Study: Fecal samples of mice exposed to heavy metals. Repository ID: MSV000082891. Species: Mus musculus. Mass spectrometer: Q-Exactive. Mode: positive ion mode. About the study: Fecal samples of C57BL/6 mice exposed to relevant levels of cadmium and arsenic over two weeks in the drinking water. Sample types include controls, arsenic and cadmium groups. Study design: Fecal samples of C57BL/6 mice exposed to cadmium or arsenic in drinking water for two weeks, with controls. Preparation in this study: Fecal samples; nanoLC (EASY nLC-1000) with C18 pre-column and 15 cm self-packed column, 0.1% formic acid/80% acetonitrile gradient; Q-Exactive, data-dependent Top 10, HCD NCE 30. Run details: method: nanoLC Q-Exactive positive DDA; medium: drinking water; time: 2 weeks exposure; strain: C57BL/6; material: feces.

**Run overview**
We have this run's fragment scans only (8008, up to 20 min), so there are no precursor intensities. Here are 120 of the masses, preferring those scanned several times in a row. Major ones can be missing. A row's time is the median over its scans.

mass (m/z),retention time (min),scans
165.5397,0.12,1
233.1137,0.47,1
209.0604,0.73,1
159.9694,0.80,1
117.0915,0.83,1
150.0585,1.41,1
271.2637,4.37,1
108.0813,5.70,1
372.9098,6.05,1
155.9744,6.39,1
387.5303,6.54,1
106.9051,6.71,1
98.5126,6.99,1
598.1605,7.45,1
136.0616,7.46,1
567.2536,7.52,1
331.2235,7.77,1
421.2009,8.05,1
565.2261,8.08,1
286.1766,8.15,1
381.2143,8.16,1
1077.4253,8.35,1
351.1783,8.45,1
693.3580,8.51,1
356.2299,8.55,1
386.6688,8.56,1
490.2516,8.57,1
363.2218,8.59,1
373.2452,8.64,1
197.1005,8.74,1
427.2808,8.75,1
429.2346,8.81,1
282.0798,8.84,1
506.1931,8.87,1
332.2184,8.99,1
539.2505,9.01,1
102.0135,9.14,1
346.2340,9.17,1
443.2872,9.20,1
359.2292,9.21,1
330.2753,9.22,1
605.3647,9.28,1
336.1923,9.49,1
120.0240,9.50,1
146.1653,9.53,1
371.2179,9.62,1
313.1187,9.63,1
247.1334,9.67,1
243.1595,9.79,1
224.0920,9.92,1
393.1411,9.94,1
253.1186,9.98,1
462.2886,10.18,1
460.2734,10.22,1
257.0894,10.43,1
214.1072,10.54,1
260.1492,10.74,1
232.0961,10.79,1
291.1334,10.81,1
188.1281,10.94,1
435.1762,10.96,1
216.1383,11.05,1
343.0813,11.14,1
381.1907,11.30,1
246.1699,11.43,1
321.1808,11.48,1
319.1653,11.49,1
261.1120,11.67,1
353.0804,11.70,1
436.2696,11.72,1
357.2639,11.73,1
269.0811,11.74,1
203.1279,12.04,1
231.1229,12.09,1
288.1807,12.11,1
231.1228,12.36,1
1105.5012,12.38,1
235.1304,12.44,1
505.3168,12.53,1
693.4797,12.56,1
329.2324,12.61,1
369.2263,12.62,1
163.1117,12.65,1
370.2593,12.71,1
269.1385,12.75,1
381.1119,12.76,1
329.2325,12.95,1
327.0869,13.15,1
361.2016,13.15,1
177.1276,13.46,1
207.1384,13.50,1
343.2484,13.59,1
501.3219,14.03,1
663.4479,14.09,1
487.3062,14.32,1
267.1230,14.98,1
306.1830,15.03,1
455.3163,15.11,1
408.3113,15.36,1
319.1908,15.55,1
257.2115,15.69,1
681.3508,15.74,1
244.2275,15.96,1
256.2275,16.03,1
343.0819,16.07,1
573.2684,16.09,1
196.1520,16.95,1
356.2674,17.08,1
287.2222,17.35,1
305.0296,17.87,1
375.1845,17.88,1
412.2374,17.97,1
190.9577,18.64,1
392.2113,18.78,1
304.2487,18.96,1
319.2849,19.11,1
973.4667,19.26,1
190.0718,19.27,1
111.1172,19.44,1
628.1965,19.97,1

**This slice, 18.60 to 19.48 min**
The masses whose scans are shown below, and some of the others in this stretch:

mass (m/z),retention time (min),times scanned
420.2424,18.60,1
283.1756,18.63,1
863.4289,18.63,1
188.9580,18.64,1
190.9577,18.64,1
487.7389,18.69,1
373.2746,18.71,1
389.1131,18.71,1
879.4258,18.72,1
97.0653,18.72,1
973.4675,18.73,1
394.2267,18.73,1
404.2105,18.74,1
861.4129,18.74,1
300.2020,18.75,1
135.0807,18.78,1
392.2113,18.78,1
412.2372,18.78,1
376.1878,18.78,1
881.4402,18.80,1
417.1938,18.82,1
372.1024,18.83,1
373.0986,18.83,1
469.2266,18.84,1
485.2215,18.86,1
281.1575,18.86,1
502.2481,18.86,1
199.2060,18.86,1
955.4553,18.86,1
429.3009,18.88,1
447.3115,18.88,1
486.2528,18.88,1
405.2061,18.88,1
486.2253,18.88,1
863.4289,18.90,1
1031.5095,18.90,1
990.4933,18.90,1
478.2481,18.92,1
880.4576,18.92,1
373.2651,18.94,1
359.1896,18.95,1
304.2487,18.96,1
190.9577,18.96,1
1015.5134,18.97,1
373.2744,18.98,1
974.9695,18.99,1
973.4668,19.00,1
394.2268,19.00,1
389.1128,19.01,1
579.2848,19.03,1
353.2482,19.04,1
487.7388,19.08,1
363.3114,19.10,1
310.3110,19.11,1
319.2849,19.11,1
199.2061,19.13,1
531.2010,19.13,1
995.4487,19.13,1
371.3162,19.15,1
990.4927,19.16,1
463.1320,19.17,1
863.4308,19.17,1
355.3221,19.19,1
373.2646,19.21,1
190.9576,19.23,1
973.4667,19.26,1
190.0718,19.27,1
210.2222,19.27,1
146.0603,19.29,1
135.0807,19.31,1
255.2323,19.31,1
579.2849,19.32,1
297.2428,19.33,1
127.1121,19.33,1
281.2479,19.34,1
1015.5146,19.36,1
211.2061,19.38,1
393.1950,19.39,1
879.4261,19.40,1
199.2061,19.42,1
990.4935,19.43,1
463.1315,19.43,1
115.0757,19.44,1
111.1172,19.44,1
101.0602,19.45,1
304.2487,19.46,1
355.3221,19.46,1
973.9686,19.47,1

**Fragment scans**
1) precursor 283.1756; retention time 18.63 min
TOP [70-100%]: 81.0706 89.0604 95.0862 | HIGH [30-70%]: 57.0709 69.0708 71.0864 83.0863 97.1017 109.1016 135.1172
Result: Ion C12H27O7+, likely [M+H]+ of C12H26O7; structure open. Confidence 0.76.
Assigned peaks:
  m/z 57.0709 C4H9+
  m/z 69.0708 C5H9+
  m/z 71.0864 C5H11+
  m/z 81.0706 C6H9+
  m/z 83.0863 C6H11+
  m/z 89.0604 C4H9O2+
  m/z 95.0862 C7H11+
  m/z 97.1017 C7H13+
  m/z 109.1016 C8H13+
  m/z 135.1172 C10H15+
Structure candidates for C12H26O7 [M+H]+, most likely first:
  Hexaethylene glycol, OCCOCCOCCOCCOCCOCCO: 0.29
  other: 0.71

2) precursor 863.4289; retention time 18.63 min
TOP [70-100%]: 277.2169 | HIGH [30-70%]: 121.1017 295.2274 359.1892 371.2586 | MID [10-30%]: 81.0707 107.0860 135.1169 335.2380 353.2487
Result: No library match. Formula: undetermined. Fragments with one fitting formula: 135.1169 C10H15+, 121.1017 C9H13+, 107.0860 C8H11+, 81.0707 C6H9+.

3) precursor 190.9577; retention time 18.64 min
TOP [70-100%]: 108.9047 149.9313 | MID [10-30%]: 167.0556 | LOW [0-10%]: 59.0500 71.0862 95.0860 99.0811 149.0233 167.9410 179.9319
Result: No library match. Formula: undetermined.

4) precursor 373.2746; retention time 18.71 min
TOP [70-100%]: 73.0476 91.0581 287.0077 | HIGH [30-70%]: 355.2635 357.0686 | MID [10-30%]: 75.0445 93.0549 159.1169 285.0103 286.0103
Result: Tentative composition C24H37O3+. Much of the strong signal is not assigned to this ion.

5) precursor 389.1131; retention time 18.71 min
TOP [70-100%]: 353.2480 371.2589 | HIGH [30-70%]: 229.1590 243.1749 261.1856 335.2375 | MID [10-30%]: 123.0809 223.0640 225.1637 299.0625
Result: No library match. Formula: undetermined. Fragments with one fitting formula: 123.0809 C8H11O+.

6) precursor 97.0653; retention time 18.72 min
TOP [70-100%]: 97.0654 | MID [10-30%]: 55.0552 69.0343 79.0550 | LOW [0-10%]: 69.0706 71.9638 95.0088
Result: Ion formula C6H9O+; adduct and structure open. Confidence 1.00.
Assigned peaks:
  m/z 55.0552 C4H7+
  m/z 69.0343 C4H5O+
  m/z 69.0706 C5H9+
  m/z 79.0550 C6H7+
  m/z 97.0654 C6H9O+ (precursor)

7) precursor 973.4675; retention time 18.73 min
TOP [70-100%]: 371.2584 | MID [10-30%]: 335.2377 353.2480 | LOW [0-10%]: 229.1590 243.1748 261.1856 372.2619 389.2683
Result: Ion C48H77O16S2+, likely [2M+H]+ of C24H38O8S; structure open. Confidence 0.73. Class: Steroids and steroid derivatives. This ion alone may not settle the call.
Assigned peaks:
  m/z 229.1590 C16H21O+
  m/z 243.1748 C17H23O+
  m/z 261.1856 C17H25O2+
  m/z 335.2377 C24H31O+
  m/z 353.2480 C24H33O2+
  m/z 371.2584 C24H35O3+

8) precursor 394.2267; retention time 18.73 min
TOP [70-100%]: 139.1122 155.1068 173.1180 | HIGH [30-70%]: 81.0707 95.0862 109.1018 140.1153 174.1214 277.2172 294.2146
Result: Ion C18H36NO6S+, likely [M+NH4]+ of C18H32O6S; structure open. A better scan would help confirm this. Confidence 0.85.
Assigned peaks:
  m/z 81.0707 C6H9+
  m/z 95.0862 C7H11+
  m/z 109.1018 C8H13+
  m/z 139.1122 C9H15O+
  m/z 155.1068 C9H15O2+
  m/z 173.1180 C9H17O3+

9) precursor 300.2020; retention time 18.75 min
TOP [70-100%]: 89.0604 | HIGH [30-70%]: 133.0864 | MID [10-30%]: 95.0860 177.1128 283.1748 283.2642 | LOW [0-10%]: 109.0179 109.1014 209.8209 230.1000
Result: Likely Hexaethylene glycol, OCCOCCOCCOCCOCCOCCO (C12H26O7, [M+NH4]+). Confidence 0.89. Class: Organooxygen compounds.
Assigned peaks:
  m/z 89.0604 C4H9O2+ from *CCOCCO
  m/z 95.0860 C7H11+
  m/z 109.1014 C8H13+
  m/z 133.0864 C6H13O3+ from *CCOCCOCCO
Structure candidates for C12H26O7 [M+NH4]+, most likely first:
  Hexaethylene glycol, OCCOCCOCCOCCOCCOCCO: 0.89
  other: 0.11

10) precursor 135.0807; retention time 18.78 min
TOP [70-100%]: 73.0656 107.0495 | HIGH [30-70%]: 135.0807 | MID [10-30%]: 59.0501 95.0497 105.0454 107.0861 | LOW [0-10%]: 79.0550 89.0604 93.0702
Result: Ion formula C9H11O+; adduct and structure open. Confidence 1.00.
Assigned peaks:
  m/z 59.0501 C3H7O+
  m/z 79.0550 C6H7+
  m/z 93.0702 C7H9+
  m/z 95.0497 C6H7O+
  m/z 107.0495 C7H7O+
  m/z 107.0861 C8H11+
  m/z 135.0807 C9H11O+ (precursor)

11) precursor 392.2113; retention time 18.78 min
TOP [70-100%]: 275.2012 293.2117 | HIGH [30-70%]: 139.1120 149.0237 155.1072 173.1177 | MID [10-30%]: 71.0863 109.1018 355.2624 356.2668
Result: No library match. Formula: undetermined. Fragments with one fitting formula: 109.1018 C8H13+, 71.0863 C5H11+.

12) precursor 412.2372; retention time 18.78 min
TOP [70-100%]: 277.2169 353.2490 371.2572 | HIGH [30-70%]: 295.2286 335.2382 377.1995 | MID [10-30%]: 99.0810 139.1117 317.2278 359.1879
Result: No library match. Formula: undetermined. Fragments with one fitting formula: 99.0810 C6H11O+.

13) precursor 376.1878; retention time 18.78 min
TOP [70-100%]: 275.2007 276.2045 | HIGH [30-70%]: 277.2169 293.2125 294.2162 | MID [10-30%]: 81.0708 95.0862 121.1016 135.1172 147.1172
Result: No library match. Formula: undetermined. Fragments with one fitting formula: 147.1172 C11H15+, 135.1172 C10H15+, 121.1016 C9H13+, 95.0862 C7H11+, 81.0708 C6H9+.

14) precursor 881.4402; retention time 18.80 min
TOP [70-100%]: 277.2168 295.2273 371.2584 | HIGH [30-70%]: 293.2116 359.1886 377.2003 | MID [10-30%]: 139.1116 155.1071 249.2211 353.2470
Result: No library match. Formula: undetermined.

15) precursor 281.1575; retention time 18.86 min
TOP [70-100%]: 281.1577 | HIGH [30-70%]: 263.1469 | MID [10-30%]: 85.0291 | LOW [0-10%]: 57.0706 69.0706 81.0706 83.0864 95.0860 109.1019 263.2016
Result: Tentative composition C16H25O2S+. Confidence 0.66.
Assigned peaks:
  m/z 57.0706 C4H9+
  m/z 69.0706 C5H9+
  m/z 81.0706 C6H9+
  m/z 83.0864 C6H11+
  m/z 85.0291 C4H5O2+
  m/z 95.0860 C7H11+
  m/z 109.1019 C8H13+
  m/z 263.1469 C16H23OS+
  m/z 281.1577 C16H25O2S+ (precursor)

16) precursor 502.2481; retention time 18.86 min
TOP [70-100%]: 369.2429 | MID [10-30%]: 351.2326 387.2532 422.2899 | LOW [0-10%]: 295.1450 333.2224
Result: Ion formula C24H40NO8S+; adduct and structure open.

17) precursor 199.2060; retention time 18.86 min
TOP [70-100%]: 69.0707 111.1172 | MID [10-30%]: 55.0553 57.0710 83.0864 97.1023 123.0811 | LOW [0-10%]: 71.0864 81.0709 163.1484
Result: Ion C13H27O+, likely [M+H]+ of C13H26O; structure open. Confidence 0.96.
Assigned peaks:
  m/z 55.0553 C4H7+
  m/z 57.0710 C4H9+
  m/z 69.0707 C5H9+
  m/z 71.0864 C5H11+
  m/z 81.0709 C6H9+
  m/z 83.0864 C6H11+
  m/z 97.1023 C7H13+
  m/z 111.1172 C8H15+

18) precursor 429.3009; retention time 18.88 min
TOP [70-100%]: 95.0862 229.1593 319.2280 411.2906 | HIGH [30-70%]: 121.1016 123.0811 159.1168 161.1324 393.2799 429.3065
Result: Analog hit: 3-Dehydrocholic acid | CC(CCC(=O)O)C1CCC2C3C(O)CC4CC(=O)CCC4(C)C3CC(O)C12C | [M+H-2H2O]+ | delta +58.0419 | +C3H6O. (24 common, 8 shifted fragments) That gives C27H41O4+. Treat the relationship as a lead only.
Assigned peaks:
  m/z 95.0862 C7H11+
  m/z 121.1016 C9H13+
  m/z 123.0811 C8H11O+
  m/z 159.1168 C12H15+
  m/z 161.1324 C12H17+
  m/z 229.1593 C16H21O+
  m/z 319.2280 C20H31O3+
  m/z 393.2799 C27H37O2+
  m/z 411.2906 C27H39O3+
  m/z 429.3065 C27H41O4+ (precursor)

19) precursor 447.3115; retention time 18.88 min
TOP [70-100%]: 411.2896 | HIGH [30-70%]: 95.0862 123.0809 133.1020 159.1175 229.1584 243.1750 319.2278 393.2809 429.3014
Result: Ion formula C27H43O5+; adduct and structure open. Confidence 1.00.
Assigned peaks:
  m/z 95.0862 C7H11+
  m/z 123.0809 C8H11O+
  m/z 133.1020 C10H13+
  m/z 159.1175 C12H15+
  m/z 243.1750 C17H23O+
  m/z 319.2278 C20H31O3+
  m/z 393.2809 C27H37O2+
  m/z 411.2896 C27H39O3+
  m/z 429.3014 C27H41O4+
Structure candidates, most likely first:
  CC(CCC(=O)O)C1CCC2(C)C3C(=O)CC4C(C)(C)C(O)CCC4(C)C3C(=O)CC12C as [M+H]+: 0.06
  CC(CCC(O)C(C)C(=O)O)C1CCC2C3C(O)CC4CC(=O)CCC4(C)C3CC(O)C12C as [M+H-H2O]+ (in silico): 0.05
  CC(CCCC(CO)C(=O)O)C1CCC2C3C(O)CC4CC(=O)CCC4(C)C3CC(O)C12C as [M+H-H2O]+ (in silico): 0.03
  other: 0.86

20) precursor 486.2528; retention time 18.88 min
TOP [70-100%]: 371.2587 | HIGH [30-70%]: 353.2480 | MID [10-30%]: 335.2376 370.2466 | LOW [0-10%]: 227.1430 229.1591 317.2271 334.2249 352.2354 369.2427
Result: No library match. Formula: undetermined.

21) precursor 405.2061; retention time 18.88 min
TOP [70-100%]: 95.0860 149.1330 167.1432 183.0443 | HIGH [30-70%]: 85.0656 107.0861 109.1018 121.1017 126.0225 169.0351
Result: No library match. Candidate ion formulas, none certain: C18H33N2O6S+ 0.50. Fragments with one fitting formula: 149.1330 C11H17+, 121.1017 C9H13+, 109.1018 C8H13+, 107.0861 C8H11+, 95.0860 C7H11+, 85.0656 C5H9O+.

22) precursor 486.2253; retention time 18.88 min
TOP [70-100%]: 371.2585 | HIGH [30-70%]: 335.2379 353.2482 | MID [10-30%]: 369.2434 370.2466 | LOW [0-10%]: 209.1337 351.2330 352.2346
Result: Tentative composition C24H37O8S+. The selected precursor is its M+1 isotope peak.

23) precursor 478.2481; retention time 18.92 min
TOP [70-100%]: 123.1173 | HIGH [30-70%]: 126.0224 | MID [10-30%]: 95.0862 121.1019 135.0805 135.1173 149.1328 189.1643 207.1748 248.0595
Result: Tentative composition C22H40NO8S+. Confidence 0.78.
Assigned peaks:
  m/z 95.0862 C7H11+
  m/z 121.1019 C9H13+
  m/z 123.1173 C9H15+
  m/z 126.0224 C2H8NO3S+
  m/z 135.0805 C9H11O+
  m/z 135.1173 C10H15+
  m/z 149.1328 C11H17+
  m/z 189.1643 C14H21+
  m/z 207.1748 C14H23O+
  m/z 248.0595 C9H14NO5S+

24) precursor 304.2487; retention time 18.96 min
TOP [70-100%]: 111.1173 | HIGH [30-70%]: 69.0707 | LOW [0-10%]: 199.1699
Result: C16H30O4, seen as [M+NH4]+; assigned to 2,2,4-Trimethyl-1,3-pentadienol diisobutyrate, CC(C)C(=O)OCC(C)(C)C(OC(=O)C(C)C)C(C)C. Confidence 0.90. Class: Carboxylic acids and derivatives.
Assigned peaks:
  m/z 69.0707 C5H9+
  m/z 111.1173 C8H15+
Structure candidates for C16H30O4 [M+NH4]+, most likely first:
  2,2,4-Trimethyl-1,3-pentadienol diisobutyrate, CC(C)C(=O)OCC(C)(C)C(OC(=O)C(C)C)C(C)C: 0.90
  other: 0.10

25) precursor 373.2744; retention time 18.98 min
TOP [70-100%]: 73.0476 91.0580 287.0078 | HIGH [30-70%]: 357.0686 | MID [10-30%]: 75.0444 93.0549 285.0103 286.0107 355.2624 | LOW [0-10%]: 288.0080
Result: Tentative composition C24H37O3+. Much of the strong signal is not assigned to this ion.

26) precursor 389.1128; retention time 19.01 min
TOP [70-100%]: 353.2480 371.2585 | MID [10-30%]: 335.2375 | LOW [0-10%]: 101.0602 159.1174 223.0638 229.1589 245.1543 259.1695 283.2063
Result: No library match. Formula: undetermined. Fragments with one fitting formula: 159.1174 C12H15+, 101.0602 C5H9O2+.

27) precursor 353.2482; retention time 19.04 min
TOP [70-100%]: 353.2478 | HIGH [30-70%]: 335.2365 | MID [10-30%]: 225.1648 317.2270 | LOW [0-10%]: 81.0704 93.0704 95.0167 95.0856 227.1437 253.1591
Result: Tentative composition C24H33O2+. Possibly formed in the source. Confidence 0.86.
Assigned peaks:
  m/z 81.0704 C6H9+
  m/z 93.0704 C7H9+
  m/z 95.0856 C7H11+
  m/z 225.1648 C17H21+
  m/z 227.1437 C16H19O+
  m/z 253.1591 C18H21O+
  m/z 317.2270 C24H29+
  m/z 353.2478 C24H33O2+ (precursor)

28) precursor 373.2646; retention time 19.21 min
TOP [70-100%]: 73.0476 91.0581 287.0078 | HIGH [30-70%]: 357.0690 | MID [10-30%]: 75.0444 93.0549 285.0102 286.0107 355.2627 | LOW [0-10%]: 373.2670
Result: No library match. Formula: undetermined. Fragments with one fitting formula: 93.0549 C3H9O3+, 75.0444 C3H7O2+.

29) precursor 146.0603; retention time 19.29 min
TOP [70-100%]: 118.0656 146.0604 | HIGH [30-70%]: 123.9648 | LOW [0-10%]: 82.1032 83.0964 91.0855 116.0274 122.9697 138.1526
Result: Ion formula C9H8NO+; adduct and structure open. Confidence 0.95. Class: Indoles and derivatives.
Assigned peaks:
  m/z 118.0656 C8H8N+
  m/z 146.0604 C9H8NO+ (precursor)

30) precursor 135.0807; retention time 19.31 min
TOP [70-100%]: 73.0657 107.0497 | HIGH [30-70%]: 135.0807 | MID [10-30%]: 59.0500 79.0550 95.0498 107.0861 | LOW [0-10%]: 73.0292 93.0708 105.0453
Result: Ion formula C9H11O+; adduct and structure open. Confidence 1.00.
Assigned peaks:
  m/z 59.0500 C3H7O+
  m/z 79.0550 C6H7+
  m/z 93.0708 C7H9+
  m/z 95.0498 C6H7O+
  m/z 107.0497 C7H7O+
  m/z 107.0861 C8H11+
  m/z 135.0807 C9H11O+ (precursor)

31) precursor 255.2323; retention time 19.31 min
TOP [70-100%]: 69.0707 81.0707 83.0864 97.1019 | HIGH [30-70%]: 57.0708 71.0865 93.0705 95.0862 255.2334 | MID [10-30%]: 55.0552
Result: Ion formula C16H31O2+; adduct and structure open. Confidence 1.00. Class: Fatty Acyls.
Assigned peaks:
  m/z 55.0552 C4H7+
  m/z 57.0708 C4H9+
  m/z 69.0707 C5H9+
  m/z 71.0865 C5H11+
  m/z 81.0707 C6H9+
  m/z 83.0864 C6H11+
  m/z 93.0705 C7H9+
  m/z 95.0862 C7H11+
  m/z 97.1019 C7H13+
  m/z 255.2334 C16H31O2+ (precursor)

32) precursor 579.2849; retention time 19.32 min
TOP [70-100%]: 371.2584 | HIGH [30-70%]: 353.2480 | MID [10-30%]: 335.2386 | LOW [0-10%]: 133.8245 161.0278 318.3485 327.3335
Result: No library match. Candidate ion formulas, none certain: C27H47O11S+ 0.45.

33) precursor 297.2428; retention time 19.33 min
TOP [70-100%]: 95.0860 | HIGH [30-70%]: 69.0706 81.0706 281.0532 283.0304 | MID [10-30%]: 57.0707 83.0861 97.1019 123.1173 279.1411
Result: Ion formula C18H33O3+; adduct and structure open. Confidence 1.00.
Assigned peaks:
  m/z 57.0707 C4H9+
  m/z 69.0706 C5H9+
  m/z 81.0706 C6H9+
  m/z 83.0861 C6H11+
  m/z 95.0860 C7H11+
  m/z 97.1019 C7H13+
  m/z 123.1173 C9H15+

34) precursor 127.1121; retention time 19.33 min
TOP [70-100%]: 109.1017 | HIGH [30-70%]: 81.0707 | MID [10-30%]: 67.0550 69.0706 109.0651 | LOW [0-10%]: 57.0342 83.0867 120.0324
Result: Ion C8H15O+, likely [M+H]+ of C8H14O; structure open. Confidence 0.84.
Assigned peaks:
  m/z 57.0342 C3H5O+
  m/z 67.0550 C5H7+
  m/z 69.0706 C5H9+
  m/z 81.0707 C6H9+
  m/z 83.0867 C6H11+
  m/z 109.1017 C8H13+

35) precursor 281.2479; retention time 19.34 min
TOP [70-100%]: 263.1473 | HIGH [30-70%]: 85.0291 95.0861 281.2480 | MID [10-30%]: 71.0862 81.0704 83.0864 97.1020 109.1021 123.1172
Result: Ion formula C18H33O2+; adduct and structure open. Confidence 1.00.
Assigned peaks:
  m/z 71.0862 C5H11+
  m/z 81.0704 C6H9+
  m/z 83.0864 C6H11+
  m/z 85.0291 C4H5O2+
  m/z 95.0861 C7H11+
  m/z 97.1020 C7H13+
  m/z 109.1021 C8H13+
  m/z 123.1172 C9H15+
  m/z 281.2480 C18H33O2+ (precursor)

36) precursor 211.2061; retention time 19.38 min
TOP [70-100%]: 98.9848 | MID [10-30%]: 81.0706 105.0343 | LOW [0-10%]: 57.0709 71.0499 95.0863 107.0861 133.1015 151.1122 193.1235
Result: Tentative composition C14H27O+. This spectrum alone may not be enough to confirm it. Much of the strong signal is not assigned to this ion.

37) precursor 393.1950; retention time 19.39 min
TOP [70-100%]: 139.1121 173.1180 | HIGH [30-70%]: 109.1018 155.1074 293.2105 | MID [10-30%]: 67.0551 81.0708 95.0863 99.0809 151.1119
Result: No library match. Formula: undetermined. Fragments with one fitting formula: 173.1180 C9H17O3+, 155.1074 C9H15O2+, 109.1018 C8H13+, 99.0809 C6H11O+, 95.0863 C7H11+, 81.0708 C6H9+, 67.0551 C5H7+.

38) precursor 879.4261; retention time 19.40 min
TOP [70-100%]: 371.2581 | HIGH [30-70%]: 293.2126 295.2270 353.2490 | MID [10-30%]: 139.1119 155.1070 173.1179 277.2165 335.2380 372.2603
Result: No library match. Formula: undetermined. Fragments with one fitting formula: 173.1179 C9H17O3+.

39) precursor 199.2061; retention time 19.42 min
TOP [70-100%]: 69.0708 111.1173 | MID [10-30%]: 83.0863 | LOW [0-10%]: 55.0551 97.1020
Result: Ion C13H27O+, likely [M+H]+ of C13H26O; structure open. Confidence 0.95.
Assigned peaks:
  m/z 55.0551 C4H7+
  m/z 69.0708 C5H9+
  m/z 83.0863 C6H11+
  m/z 111.1173 C8H15+

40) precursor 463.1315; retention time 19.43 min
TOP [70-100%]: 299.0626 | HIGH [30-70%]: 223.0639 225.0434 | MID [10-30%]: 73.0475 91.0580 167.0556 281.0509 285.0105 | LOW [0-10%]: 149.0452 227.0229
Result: Level 2: C23H25F3N2O5S | [M+H-2H2O]+ | N1(c2ccc(OC(F)(F)F)cc2)CC(C)N(S(=O)(=O)c2cccc3c2CC(C(=O)O)C3)C(C)C1.
Assigned peaks:
  m/z 91.0580 C4H11S+
  m/z 299.0626 C16H13NO3S+•

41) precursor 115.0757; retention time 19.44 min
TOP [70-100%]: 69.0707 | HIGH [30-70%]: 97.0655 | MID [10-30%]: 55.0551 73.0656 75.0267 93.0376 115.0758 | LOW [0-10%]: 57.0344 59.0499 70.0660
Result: Ion C6H11O2+, likely [M+H]+ of C6H10O2; structure open. Confidence 0.98.
Assigned peaks:
  m/z 55.0551 C4H7+
  m/z 57.0344 C3H5O+
  m/z 59.0499 C3H7O+
  m/z 69.0707 C5H9+
  m/z 73.0656 C4H9O+
  m/z 97.0655 C6H9O+
  m/z 115.0758 C6H11O2+ (precursor)
Structure candidates for C6H10O2 [M+H]+, most likely first:
  hex-4-enoic acid, CC=CCCC(=O)O: 0.07
  4-methyl-4-pentenoic acid, C=C(C)CCC(=O)O: 0.05
  Hexane-2,5-dione, CC(=O)CCC(C)=O: 0.05
  other: 0.83

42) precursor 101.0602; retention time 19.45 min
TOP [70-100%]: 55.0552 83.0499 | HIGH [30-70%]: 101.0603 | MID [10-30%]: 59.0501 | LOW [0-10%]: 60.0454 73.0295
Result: Ion C5H9O2+, likely [M+H]+ of C5H8O2; structure open. Confidence 0.95. Class: Lactones.
Assigned peaks:
  m/z 55.0552 C4H7+
  m/z 59.0501 C3H7O+
  m/z 83.0499 C5H7O+
  m/z 101.0603 C5H9O2+ (precursor)
Structure candidates for C5H8O2 [M+H]+, most likely first:
  5-valerolactone, O=C1CCCCO1: 0.47
  pent-2-enoic acid, CCC=CC(=O)O: 0.09
  4-ethyloxetan-2-one, CCC1CC(=O)O1: 0.05
  other: 0.39

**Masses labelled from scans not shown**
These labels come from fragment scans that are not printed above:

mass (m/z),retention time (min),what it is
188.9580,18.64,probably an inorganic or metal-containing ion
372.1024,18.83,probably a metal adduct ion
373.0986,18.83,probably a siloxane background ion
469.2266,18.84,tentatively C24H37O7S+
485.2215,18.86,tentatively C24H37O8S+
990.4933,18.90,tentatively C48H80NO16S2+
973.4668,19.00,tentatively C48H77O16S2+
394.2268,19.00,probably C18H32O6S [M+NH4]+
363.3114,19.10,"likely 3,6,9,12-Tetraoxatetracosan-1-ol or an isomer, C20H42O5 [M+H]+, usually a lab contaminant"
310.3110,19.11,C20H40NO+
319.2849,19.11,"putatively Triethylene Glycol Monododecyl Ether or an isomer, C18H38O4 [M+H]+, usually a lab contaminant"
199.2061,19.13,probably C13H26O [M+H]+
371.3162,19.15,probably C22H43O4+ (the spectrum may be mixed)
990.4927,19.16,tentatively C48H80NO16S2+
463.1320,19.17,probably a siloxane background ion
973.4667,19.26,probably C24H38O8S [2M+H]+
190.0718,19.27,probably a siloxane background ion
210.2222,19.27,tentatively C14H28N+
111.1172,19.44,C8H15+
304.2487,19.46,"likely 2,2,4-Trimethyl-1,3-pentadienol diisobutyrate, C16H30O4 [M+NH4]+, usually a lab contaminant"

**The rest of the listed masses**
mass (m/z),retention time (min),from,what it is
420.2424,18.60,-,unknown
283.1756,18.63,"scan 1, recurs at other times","probably C12H26O7 [M+H]+ (perhaps background, or a peak's tail)"
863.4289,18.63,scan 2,unknown
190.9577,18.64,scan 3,unknown
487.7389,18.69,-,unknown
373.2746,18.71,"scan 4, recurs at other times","tentatively C24H37O3+ (the spectrum may be mixed) (perhaps background, or a peak's tail)"
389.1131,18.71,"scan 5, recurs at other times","unknown (perhaps background, or a peak's tail)"
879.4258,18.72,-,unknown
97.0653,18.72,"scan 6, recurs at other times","C6H9O+ (perhaps background, or a peak's tail)"
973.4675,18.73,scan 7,probably C24H38O8S [2M+H]+
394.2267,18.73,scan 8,probably C18H32O6S [M+NH4]+
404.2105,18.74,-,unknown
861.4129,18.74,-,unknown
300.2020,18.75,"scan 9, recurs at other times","likely Hexaethylene glycol, C12H26O7 [M+NH4]+, usually a lab contaminant (perhaps background, or a peak's tail)"
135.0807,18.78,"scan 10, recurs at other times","C9H11O+ (perhaps background, or a peak's tail)"
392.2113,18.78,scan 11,unknown
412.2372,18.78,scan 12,unknown
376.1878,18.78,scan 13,unknown
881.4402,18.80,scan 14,unknown
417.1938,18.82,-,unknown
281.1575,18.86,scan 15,tentatively C16H25O2S+
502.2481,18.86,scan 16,probably C24H40NO8S+
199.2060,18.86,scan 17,probably C13H26O [M+H]+
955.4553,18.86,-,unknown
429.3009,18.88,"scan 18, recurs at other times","C27H41O4+ (perhaps background, or a peak's tail)"
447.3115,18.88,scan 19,C27H43O5+
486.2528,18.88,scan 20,unknown
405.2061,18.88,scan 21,unknown
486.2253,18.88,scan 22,perhaps an isotope peak of C24H37O8S+
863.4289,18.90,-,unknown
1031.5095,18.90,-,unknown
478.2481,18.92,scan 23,tentatively C22H40NO8S+
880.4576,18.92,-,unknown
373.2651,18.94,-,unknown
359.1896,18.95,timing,probably [M+H-H2O]+ of the molecule that gives 394.2268 (C18H32O6S)
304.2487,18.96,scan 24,"2,2,4-Trimethyl-1,3-pentadienol diisobutyrate, C16H30O4 [M+NH4]+, usually a lab contaminant"
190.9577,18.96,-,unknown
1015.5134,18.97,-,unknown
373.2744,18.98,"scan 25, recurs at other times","tentatively C24H37O3+ (the spectrum may be mixed) (perhaps background, or a peak's tail)"
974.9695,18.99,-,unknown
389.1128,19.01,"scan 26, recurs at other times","unknown (perhaps background, or a peak's tail)"
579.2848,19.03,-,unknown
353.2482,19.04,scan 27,tentatively C24H33O2+
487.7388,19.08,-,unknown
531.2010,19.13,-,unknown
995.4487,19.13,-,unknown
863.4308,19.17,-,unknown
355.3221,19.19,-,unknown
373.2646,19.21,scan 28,unknown
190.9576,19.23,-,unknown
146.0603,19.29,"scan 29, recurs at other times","C9H8NO+ (perhaps background, or a peak's tail)"
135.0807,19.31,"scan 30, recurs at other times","C9H11O+ (perhaps background, or a peak's tail)"
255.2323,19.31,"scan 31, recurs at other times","C16H31O2+ (perhaps background, or a peak's tail)"
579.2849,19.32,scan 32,unknown
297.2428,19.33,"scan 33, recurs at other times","C18H33O3+ (perhaps background, or a peak's tail)"
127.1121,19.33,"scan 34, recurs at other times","probably C8H14O [M+H]+ (perhaps background, or a peak's tail)"
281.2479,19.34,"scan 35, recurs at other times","C18H33O2+ (perhaps background, or a peak's tail)"
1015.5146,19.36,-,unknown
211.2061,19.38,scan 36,tentatively C14H27O+ (the spectrum may be mixed)
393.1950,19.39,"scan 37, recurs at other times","unknown (perhaps background, or a peak's tail)"
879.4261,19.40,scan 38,unknown
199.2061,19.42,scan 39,probably C13H26O [M+H]+
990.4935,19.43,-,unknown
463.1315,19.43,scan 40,"putatively CC1CN(c2ccc(OC(F)(F)F)cc2)CC(C)N1S(=O)(=O)c1cccc2c1CC(C(=O)O)C2, C23H25F3N2O5S [M+H-2H2O]+"
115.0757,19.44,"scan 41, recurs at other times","probably C6H10O2 [M+H]+ (perhaps background, or a peak's tail)"
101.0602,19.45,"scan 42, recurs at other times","probably C5H8O2 [M+H]+ (perhaps background, or a peak's tail)"
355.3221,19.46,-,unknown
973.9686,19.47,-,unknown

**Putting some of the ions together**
- At 19.00 min, 2 masses probably come from one molecule, C18H32O6S: 394.2268 [M+NH4]+ and 359.1896 [M+H-H2O]+.